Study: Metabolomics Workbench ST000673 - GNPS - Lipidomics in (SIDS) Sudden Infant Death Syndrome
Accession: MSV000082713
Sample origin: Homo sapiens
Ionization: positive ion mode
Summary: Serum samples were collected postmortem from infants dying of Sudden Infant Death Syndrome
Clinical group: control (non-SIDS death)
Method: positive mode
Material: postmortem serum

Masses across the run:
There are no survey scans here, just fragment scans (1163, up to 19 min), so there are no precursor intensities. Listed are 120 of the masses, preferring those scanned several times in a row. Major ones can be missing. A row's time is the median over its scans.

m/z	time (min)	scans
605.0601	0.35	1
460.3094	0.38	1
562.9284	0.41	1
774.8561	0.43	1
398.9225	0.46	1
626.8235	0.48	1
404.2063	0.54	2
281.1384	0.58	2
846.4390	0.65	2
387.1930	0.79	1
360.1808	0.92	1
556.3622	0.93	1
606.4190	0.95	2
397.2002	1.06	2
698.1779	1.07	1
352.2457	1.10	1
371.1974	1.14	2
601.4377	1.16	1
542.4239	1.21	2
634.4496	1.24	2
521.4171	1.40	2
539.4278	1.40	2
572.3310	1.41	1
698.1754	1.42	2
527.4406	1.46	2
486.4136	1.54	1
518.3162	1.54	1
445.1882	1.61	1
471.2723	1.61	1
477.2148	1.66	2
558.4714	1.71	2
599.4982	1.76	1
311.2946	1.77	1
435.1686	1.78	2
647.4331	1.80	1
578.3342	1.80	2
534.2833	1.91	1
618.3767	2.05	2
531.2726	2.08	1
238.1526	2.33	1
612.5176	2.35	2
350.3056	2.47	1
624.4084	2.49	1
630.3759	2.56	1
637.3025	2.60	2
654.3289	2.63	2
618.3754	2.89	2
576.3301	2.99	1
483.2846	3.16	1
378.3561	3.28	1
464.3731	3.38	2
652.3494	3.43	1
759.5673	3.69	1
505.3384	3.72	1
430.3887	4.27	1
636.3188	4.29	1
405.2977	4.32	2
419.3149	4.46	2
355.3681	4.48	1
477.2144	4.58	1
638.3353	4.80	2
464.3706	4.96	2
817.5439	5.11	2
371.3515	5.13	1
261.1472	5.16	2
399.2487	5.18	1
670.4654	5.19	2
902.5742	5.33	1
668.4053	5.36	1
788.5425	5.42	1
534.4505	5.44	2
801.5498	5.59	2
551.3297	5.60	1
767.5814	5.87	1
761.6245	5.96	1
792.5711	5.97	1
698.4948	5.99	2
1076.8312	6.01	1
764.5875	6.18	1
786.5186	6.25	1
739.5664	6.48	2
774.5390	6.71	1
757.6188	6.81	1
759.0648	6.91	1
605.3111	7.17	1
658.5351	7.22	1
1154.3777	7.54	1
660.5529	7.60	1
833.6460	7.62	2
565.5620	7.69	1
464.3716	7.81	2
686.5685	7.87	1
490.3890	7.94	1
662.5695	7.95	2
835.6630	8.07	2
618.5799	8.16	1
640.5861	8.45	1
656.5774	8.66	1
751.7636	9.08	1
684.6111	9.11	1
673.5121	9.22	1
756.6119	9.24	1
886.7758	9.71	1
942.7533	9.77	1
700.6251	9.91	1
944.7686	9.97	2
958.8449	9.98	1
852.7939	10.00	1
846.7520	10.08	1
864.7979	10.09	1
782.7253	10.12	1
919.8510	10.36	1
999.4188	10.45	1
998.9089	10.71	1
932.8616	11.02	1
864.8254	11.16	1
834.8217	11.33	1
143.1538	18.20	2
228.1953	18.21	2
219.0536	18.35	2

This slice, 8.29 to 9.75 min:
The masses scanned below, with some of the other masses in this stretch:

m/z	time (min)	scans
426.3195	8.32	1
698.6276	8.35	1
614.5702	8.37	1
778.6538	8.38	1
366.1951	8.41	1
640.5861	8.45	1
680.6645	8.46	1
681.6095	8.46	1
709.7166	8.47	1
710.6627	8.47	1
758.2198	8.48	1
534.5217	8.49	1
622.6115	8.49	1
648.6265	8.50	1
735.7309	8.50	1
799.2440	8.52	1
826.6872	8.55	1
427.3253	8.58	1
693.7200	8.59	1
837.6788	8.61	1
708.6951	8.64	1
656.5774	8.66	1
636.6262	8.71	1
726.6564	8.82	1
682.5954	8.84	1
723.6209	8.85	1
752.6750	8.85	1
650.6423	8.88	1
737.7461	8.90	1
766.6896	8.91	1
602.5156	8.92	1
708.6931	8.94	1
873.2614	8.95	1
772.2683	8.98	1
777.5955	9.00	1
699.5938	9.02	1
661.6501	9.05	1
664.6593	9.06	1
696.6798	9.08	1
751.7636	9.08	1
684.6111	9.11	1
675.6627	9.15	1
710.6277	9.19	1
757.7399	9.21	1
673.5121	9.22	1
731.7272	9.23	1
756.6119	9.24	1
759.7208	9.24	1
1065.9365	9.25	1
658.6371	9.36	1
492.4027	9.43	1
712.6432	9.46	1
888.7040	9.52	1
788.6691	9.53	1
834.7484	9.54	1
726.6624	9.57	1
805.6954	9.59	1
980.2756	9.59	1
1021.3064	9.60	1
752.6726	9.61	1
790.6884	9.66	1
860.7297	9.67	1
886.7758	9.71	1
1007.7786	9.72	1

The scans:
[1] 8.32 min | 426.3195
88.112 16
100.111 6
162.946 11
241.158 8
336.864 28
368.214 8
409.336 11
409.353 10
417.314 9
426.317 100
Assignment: By mass alone: 100.111 C6H14N+, 88.112 C5H14N+. Formula: undetermined. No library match.

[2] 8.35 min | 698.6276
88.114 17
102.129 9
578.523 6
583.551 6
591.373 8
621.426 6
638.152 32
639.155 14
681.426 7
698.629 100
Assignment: Best ion formula, uncertain: C42H84NO6+. A better scan would help confirm this.

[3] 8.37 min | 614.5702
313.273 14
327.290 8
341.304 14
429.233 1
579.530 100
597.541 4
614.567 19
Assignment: Best ion formula, uncertain: C37H76NO5+.
Assigned peaks: m/z 614.567 C37H76NO5+ (precursor) | m/z 597.541 C37H73O5+ loss of NH3 | m/z 579.530 C37H71O4+ loss of H2O + NH3 | m/z 341.304 C21H41O3+ | m/z 327.290 C20H39O3+ | m/z 313.273 C19H37O3+

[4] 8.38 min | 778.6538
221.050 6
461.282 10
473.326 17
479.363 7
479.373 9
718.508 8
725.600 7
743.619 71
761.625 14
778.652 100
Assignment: Best ion formula, uncertain: C47H88NO7+.
Assigned peaks: m/z 778.652 C47H88NO7+ (precursor) | m/z 761.625 C47H85O7+ loss of NH3 | m/z 743.619 C47H83O6+ loss of H2O + NH3 | m/z 479.373 C29H51O5+

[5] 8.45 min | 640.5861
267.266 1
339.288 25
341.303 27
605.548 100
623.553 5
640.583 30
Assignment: DG 18:0_18:1, C39H74O5, [M+NH4]+; diacylglycerol by its class-specific fragments.
Assigned peaks: m/z 640.583 C39H78NO5+ (precursor) | m/z 605.548 C39H73O4+ loss of H2O + NH3 | m/z 341.303 C21H41O3+ | m/z 339.288 C21H39O3+

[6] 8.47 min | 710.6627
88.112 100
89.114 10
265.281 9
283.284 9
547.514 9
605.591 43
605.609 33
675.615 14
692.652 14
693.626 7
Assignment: Formula C44H87NO5 ([M+H]+), rings plus double bonds: 2. No structure assigned.
Assigned peaks: m/z 692.652 C44H86NO4+ loss of H2O | m/z 88.112 C5H14N+

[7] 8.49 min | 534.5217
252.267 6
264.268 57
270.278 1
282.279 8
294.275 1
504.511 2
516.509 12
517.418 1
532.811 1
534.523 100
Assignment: Cer 18:1;O2/17:0, C35H69NO3, [M+H-H2O]+; ceramide by its class-specific fragments.
Assigned peaks: m/z 534.523 C35H68NO2+ (precursor) | m/z 282.279 C18H36NO+ | m/z 264.268 C18H34N+ | m/z 252.267 C17H34N+

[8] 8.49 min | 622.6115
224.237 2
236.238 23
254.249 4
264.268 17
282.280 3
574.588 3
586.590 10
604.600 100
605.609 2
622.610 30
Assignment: Tentatively the lipid Cer 40:1;O2 (C40H79NO3, [M+H]+).
Assigned peaks: m/z 622.610 C40H80NO3+ (precursor) | m/z 604.600 C40H78NO2+ loss of H2O | m/z 586.590 C40H76NO+ loss of 2 H2O | m/z 264.268 C18H34N+ | m/z 236.238 C16H30N+

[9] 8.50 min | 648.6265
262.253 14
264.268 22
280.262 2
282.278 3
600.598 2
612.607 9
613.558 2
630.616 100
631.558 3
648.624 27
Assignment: C42H82NO3+; most likely C42H81NO3 as [M+H]+. No structure assigned.
Assigned peaks: m/z 648.624 C42H82NO3+ (precursor) | m/z 630.616 C42H80NO2+ loss of H2O | m/z 612.607 C42H78NO+ loss of 2 H2O | m/z 264.268 C18H34N+ | m/z 262.253 C18H32N+

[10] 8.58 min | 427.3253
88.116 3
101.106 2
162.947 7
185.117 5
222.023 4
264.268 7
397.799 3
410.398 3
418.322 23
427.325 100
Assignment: By mass alone: 101.106 C5H13N2+. Formula: undetermined. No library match.

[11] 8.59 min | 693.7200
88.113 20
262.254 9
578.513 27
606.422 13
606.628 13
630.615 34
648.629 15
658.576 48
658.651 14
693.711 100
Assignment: By mass alone: 88.113 C5H14N+. Formula: undetermined. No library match.

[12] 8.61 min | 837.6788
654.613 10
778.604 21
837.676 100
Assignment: Lipid SM 42:1;O2 (C47H95N2O6P, [M+Na]+); chains and positions are not fixed.
Assigned peaks: m/z 837.676 C47H95N2NaO6P+ (precursor) | m/z 778.604 C44H86NNaO6P+ loss of C3H9N

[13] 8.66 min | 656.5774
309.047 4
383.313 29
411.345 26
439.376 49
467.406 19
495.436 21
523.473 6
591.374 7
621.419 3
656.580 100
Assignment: [M+NH4]+ of TG 36:0, C39H74O6 (rule-based lipid annotation).
Assigned peaks: m/z 656.580 C39H78NO6+ (precursor) | m/z 523.473 C33H63O4+ | m/z 467.406 C29H55O4+ | m/z 439.376 C27H51O4+ | m/z 411.345 C25H47O4+ | m/z 383.313 C23H43O4+

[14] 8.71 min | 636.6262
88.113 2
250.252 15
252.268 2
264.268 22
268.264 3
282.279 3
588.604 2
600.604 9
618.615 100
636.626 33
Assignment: Tentatively the lipid Cer 41:1;O2 (C41H81NO3, [M+H]+).
Assigned peaks: m/z 636.626 C41H82NO3+ (precursor) | m/z 618.615 C41H80NO2+ loss of H2O | m/z 600.604 C41H78NO+ loss of 2 H2O | m/z 264.268 C18H34N+ | m/z 250.252 C17H32N+

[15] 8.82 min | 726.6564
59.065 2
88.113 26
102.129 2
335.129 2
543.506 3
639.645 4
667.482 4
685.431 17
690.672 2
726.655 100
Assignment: Best ion formula, uncertain: C44H88NO6+. A better scan would help confirm this.

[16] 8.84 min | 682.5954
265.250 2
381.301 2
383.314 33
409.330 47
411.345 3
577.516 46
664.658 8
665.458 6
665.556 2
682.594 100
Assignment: triacylglycerol; TG 38:1; C41H76O6; [M+NH4]+.
Assigned peaks: m/z 682.594 C41H80NO6+ (precursor) | m/z 577.516 C37H69O4+ | m/z 411.345 C25H47O4+ | m/z 409.330 C25H45O4+ | m/z 383.314 C23H43O4+ | m/z 381.301 C23H41O4+

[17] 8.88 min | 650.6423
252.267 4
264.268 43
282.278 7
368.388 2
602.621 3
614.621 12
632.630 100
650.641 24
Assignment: Lipid: Cer 18:1;O2/24:0 (C42H83NO3, [M+H]+).
Assigned peaks: m/z 650.641 C42H84NO3+ (precursor) | m/z 632.630 C42H82NO2+ loss of H2O | m/z 614.621 C42H80NO+ loss of 2 H2O | m/z 282.278 C18H36NO+ | m/z 264.268 C18H34N+ | m/z 252.267 C17H34N+

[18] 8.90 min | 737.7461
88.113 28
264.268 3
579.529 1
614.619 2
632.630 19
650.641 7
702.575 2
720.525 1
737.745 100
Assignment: By mass alone: 88.113 C5H14N+. Candidate ion formulas, none certain: C47H97N2O3+, score 0.33. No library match.

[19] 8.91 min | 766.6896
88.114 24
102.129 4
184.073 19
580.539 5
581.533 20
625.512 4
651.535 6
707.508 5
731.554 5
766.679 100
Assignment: Formula: undetermined. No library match.

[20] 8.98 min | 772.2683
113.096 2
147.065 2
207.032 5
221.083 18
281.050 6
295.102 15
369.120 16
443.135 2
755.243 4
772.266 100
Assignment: Reads as siloxane background ion.

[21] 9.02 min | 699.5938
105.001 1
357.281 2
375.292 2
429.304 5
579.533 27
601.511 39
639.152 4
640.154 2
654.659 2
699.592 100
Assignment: Reads as inorganic or metal-containing ion.

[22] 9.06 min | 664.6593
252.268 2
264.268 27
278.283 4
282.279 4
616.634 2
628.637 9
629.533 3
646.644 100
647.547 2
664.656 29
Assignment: The ion is C43H86NO3+.

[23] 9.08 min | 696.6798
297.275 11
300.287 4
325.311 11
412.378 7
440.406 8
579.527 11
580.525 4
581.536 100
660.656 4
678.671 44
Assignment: The ion is C44H90NO4+.

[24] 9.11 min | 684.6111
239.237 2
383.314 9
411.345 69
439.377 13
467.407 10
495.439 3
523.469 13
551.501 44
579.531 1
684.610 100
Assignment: Level 3: TG 38:0 | C41H78O6 | [M+NH4]+.
Assigned peaks: m/z 684.610 C41H82NO6+ (precursor) | m/z 551.501 C35H67O4+ | m/z 523.469 C33H63O4+ | m/z 495.439 C31H59O4+ | m/z 467.407 C29H55O4+ | m/z 439.377 C27H51O4+ | m/z 411.345 C25H47O4+ | m/z 383.314 C23H43O4+

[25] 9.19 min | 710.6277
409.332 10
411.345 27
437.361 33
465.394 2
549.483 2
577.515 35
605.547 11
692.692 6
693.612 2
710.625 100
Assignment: Lipid: TG 40:1 (C43H80O6, [M+NH4]+). Only the total of carbons and double bonds is known.
Assigned peaks: m/z 710.625 C43H84NO6+ (precursor) | m/z 605.547 C39H73O4+ | m/z 577.515 C37H69O4+ | m/z 549.483 C35H65O4+ | m/z 465.394 C29H53O4+ | m/z 437.361 C27H49O4+ | m/z 411.345 C25H47O4+ | m/z 409.332 C25H45O4+

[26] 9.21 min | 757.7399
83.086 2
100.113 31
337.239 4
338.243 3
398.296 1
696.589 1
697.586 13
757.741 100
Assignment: By mass alone: 100.113 C6H14N+, 83.086 C6H11+. Formula: undetermined. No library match.

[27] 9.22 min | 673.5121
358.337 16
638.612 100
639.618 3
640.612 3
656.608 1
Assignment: Reads as inorganic or metal-containing ion. A better scan would help confirm this.

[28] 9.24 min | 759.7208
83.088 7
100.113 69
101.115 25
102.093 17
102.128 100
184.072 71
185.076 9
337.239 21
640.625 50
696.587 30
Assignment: By mass alone: 102.128 C6H16N+, 100.113 C6H14N+. Formula: undetermined. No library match.

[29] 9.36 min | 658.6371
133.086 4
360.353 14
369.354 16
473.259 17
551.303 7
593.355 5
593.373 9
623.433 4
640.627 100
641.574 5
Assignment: Precursor loses H2O to 640.627. Candidate ion formulas, none certain: C40H84NO5+, score 0.33. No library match.

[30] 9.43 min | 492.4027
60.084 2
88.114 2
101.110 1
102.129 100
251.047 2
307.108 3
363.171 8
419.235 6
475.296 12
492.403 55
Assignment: By mass alone: 102.129 C6H16N+. Candidate ion formulas, none certain: C30H54NO4+, score 0.39. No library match.

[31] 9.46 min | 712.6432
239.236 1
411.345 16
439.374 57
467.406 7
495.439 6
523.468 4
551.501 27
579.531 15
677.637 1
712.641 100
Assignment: Level 3: TG 40:0 | C43H82O6 | [M+NH4]+. Sum composition; the individual chains are not resolved.
Assigned peaks: m/z 712.641 C43H86NO6+ (precursor) | m/z 579.531 C37H71O4+ | m/z 551.501 C35H67O4+ | m/z 523.468 C33H63O4+ | m/z 495.439 C31H59O4+ | m/z 467.406 C29H55O4+ | m/z 411.345 C25H47O4+

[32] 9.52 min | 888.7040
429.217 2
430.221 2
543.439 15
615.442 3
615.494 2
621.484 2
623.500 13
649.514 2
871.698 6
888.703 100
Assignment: Best ion formula, uncertain: C57H94NO6+. Class: Glycerolipids.
Assigned peaks: m/z 888.703 C57H94NO6+ (precursor) | m/z 649.514 C43H69O4+ | m/z 623.500 C41H67O4+ | m/z 621.484 C41H65O4+ | m/z 615.494 C39H67O5+ | m/z 615.442 C41H59O4+ | m/z 543.439 C35H59O4+ | m/z 430.221 C24H32NO6+

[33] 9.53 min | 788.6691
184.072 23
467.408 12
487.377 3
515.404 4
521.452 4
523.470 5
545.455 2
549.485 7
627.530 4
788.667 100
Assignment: triacylglycerol; TG 46:4; C49H86O6; [M+NH4]+.
Assigned peaks: m/z 788.667 C49H90NO6+ (precursor) | m/z 627.530 C41H71O4+ | m/z 549.485 C35H65O4+ | m/z 545.455 C35H61O4+ | m/z 523.470 C33H63O4+ | m/z 487.377 C31H51O4+ | m/z 467.408 C29H55O4+

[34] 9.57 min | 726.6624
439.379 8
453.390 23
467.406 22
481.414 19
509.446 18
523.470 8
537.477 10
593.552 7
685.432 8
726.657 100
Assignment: The ion is C44H88NO6+. Class: Glycerolipids.
Assigned peaks: m/z 726.657 C44H88NO6+ (precursor) | m/z 593.552 C38H73O4+ | m/z 523.470 C33H63O4+ | m/z 467.406 C29H55O4+ | m/z 453.390 C28H53O4+ | m/z 439.379 C27H51O4+

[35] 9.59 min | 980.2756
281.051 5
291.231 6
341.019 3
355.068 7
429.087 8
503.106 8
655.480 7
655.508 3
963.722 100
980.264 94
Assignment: Reads as siloxane background ion. A better scan would help confirm this.

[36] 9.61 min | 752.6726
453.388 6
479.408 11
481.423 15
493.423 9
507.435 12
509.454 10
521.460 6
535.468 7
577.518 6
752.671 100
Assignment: The ion is C46H90NO6+.
Assigned peaks: m/z 752.671 C46H90NO6+ (precursor) | m/z 577.518 C37H69O4+ | m/z 535.468 C34H63O4+ | m/z 521.460 C33H61O4+ | m/z 509.454 C32H61O4+ | m/z 493.423 C31H57O4+ | m/z 481.423 C30H57O4+ | m/z 479.408 C30H55O4+

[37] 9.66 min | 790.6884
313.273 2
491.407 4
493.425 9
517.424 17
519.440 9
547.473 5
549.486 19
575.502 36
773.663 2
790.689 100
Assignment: triacylglycerol; TG 46:3; C49H88O6; [M+NH4]+.
Assigned peaks: m/z 790.689 C49H92NO6+ (precursor) | m/z 773.663 C49H89O6+ loss of NH3 | m/z 575.502 C37H67O4+ | m/z 549.486 C35H65O4+ | m/z 547.473 C35H63O4+ | m/z 519.440 C33H59O4+ | m/z 517.424 C33H57O4+ | m/z 493.425 C31H57O4+ | m/z 491.407 C31H55O4+ | m/z 313.273 C19H37O3+

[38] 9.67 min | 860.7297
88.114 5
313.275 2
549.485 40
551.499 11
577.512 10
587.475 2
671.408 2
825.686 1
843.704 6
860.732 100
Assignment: C53H98NO7+; most likely C53H94O7 as [M+NH4]+. No structure assigned.
Assigned peaks: m/z 860.732 C53H98NO7+ (precursor) | m/z 843.704 C53H95O7+ loss of NH3 | m/z 551.499 C35H67O4+ | m/z 549.485 C35H65O4+

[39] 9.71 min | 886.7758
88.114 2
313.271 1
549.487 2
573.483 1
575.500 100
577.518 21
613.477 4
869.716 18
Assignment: C56H104NO6+; most likely C56H100O6 as [M+NH4]+. No structure assigned. Class: Glycerolipids.
Assigned peaks: m/z 577.518 C37H69O4+ | m/z 575.500 C37H67O4+

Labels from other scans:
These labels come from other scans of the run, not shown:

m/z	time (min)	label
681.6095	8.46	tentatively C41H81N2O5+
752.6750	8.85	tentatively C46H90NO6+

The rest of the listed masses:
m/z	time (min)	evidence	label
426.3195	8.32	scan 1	unknown
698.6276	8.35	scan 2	tentatively C42H84NO6+
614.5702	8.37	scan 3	tentatively C37H76NO5+
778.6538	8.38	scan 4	tentatively C47H88NO7+
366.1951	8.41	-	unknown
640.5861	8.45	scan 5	DG 18:0_18:1, C39H74O5 [M+NH4]+
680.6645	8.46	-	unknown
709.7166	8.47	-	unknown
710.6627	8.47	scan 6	probably C44H87NO5 [M+H]+
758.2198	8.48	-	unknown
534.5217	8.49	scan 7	Cer 18:1;O2/17:0, C35H69NO3 [M+H-H2O]+
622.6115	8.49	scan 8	tentatively Cer 40:1;O2, C40H79NO3 [M+H]+
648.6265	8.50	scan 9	probably C42H81NO3 [M+H]+
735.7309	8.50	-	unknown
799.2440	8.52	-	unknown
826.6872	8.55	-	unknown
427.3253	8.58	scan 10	unknown
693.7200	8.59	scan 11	unknown
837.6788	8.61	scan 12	SM 42:1;O2, C47H95N2O6P [M+Na]+
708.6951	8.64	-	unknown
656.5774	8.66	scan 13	TG 36:0, C39H74O6 [M+NH4]+
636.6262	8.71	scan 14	tentatively Cer 41:1;O2, C41H81NO3 [M+H]+
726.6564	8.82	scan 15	tentatively C44H88NO6+
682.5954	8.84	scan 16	TG 38:1, C41H76O6 [M+NH4]+
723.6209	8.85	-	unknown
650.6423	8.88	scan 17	Cer 18:1;O2/24:0, C42H83NO3 [M+H]+
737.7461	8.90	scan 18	unknown
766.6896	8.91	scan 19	unknown
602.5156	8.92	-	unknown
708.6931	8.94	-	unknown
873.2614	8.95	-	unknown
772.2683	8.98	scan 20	probably a siloxane background ion
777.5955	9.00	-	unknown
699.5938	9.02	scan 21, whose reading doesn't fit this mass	unknown
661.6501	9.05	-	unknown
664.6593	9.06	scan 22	probably C43H86NO3+
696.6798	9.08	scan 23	probably C44H90NO4+
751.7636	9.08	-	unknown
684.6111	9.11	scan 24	TG 38:0, C41H78O6 [M+NH4]+
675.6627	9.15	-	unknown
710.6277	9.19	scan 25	TG 40:1, C43H80O6 [M+NH4]+
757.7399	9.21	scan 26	unknown
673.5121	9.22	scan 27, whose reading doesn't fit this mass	unknown
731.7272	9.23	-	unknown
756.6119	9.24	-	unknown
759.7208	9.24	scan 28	unknown
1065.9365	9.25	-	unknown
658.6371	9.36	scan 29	unknown
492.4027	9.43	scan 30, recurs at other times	unknown (perhaps background, or a peak's tail)
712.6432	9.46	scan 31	TG 40:0, C43H82O6 [M+NH4]+
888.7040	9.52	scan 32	tentatively C57H94NO6+
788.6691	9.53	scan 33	TG 46:4, C49H86O6 [M+NH4]+
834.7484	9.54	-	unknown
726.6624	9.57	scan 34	C44H88NO6+
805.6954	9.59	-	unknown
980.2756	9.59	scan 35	probably a siloxane background ion
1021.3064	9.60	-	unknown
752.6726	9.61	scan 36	C46H90NO6+
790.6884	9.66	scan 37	TG 46:3, C49H88O6 [M+NH4]+
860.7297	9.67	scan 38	probably C53H94O7 [M+NH4]+
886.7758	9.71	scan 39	probably C56H100O6 [M+NH4]+
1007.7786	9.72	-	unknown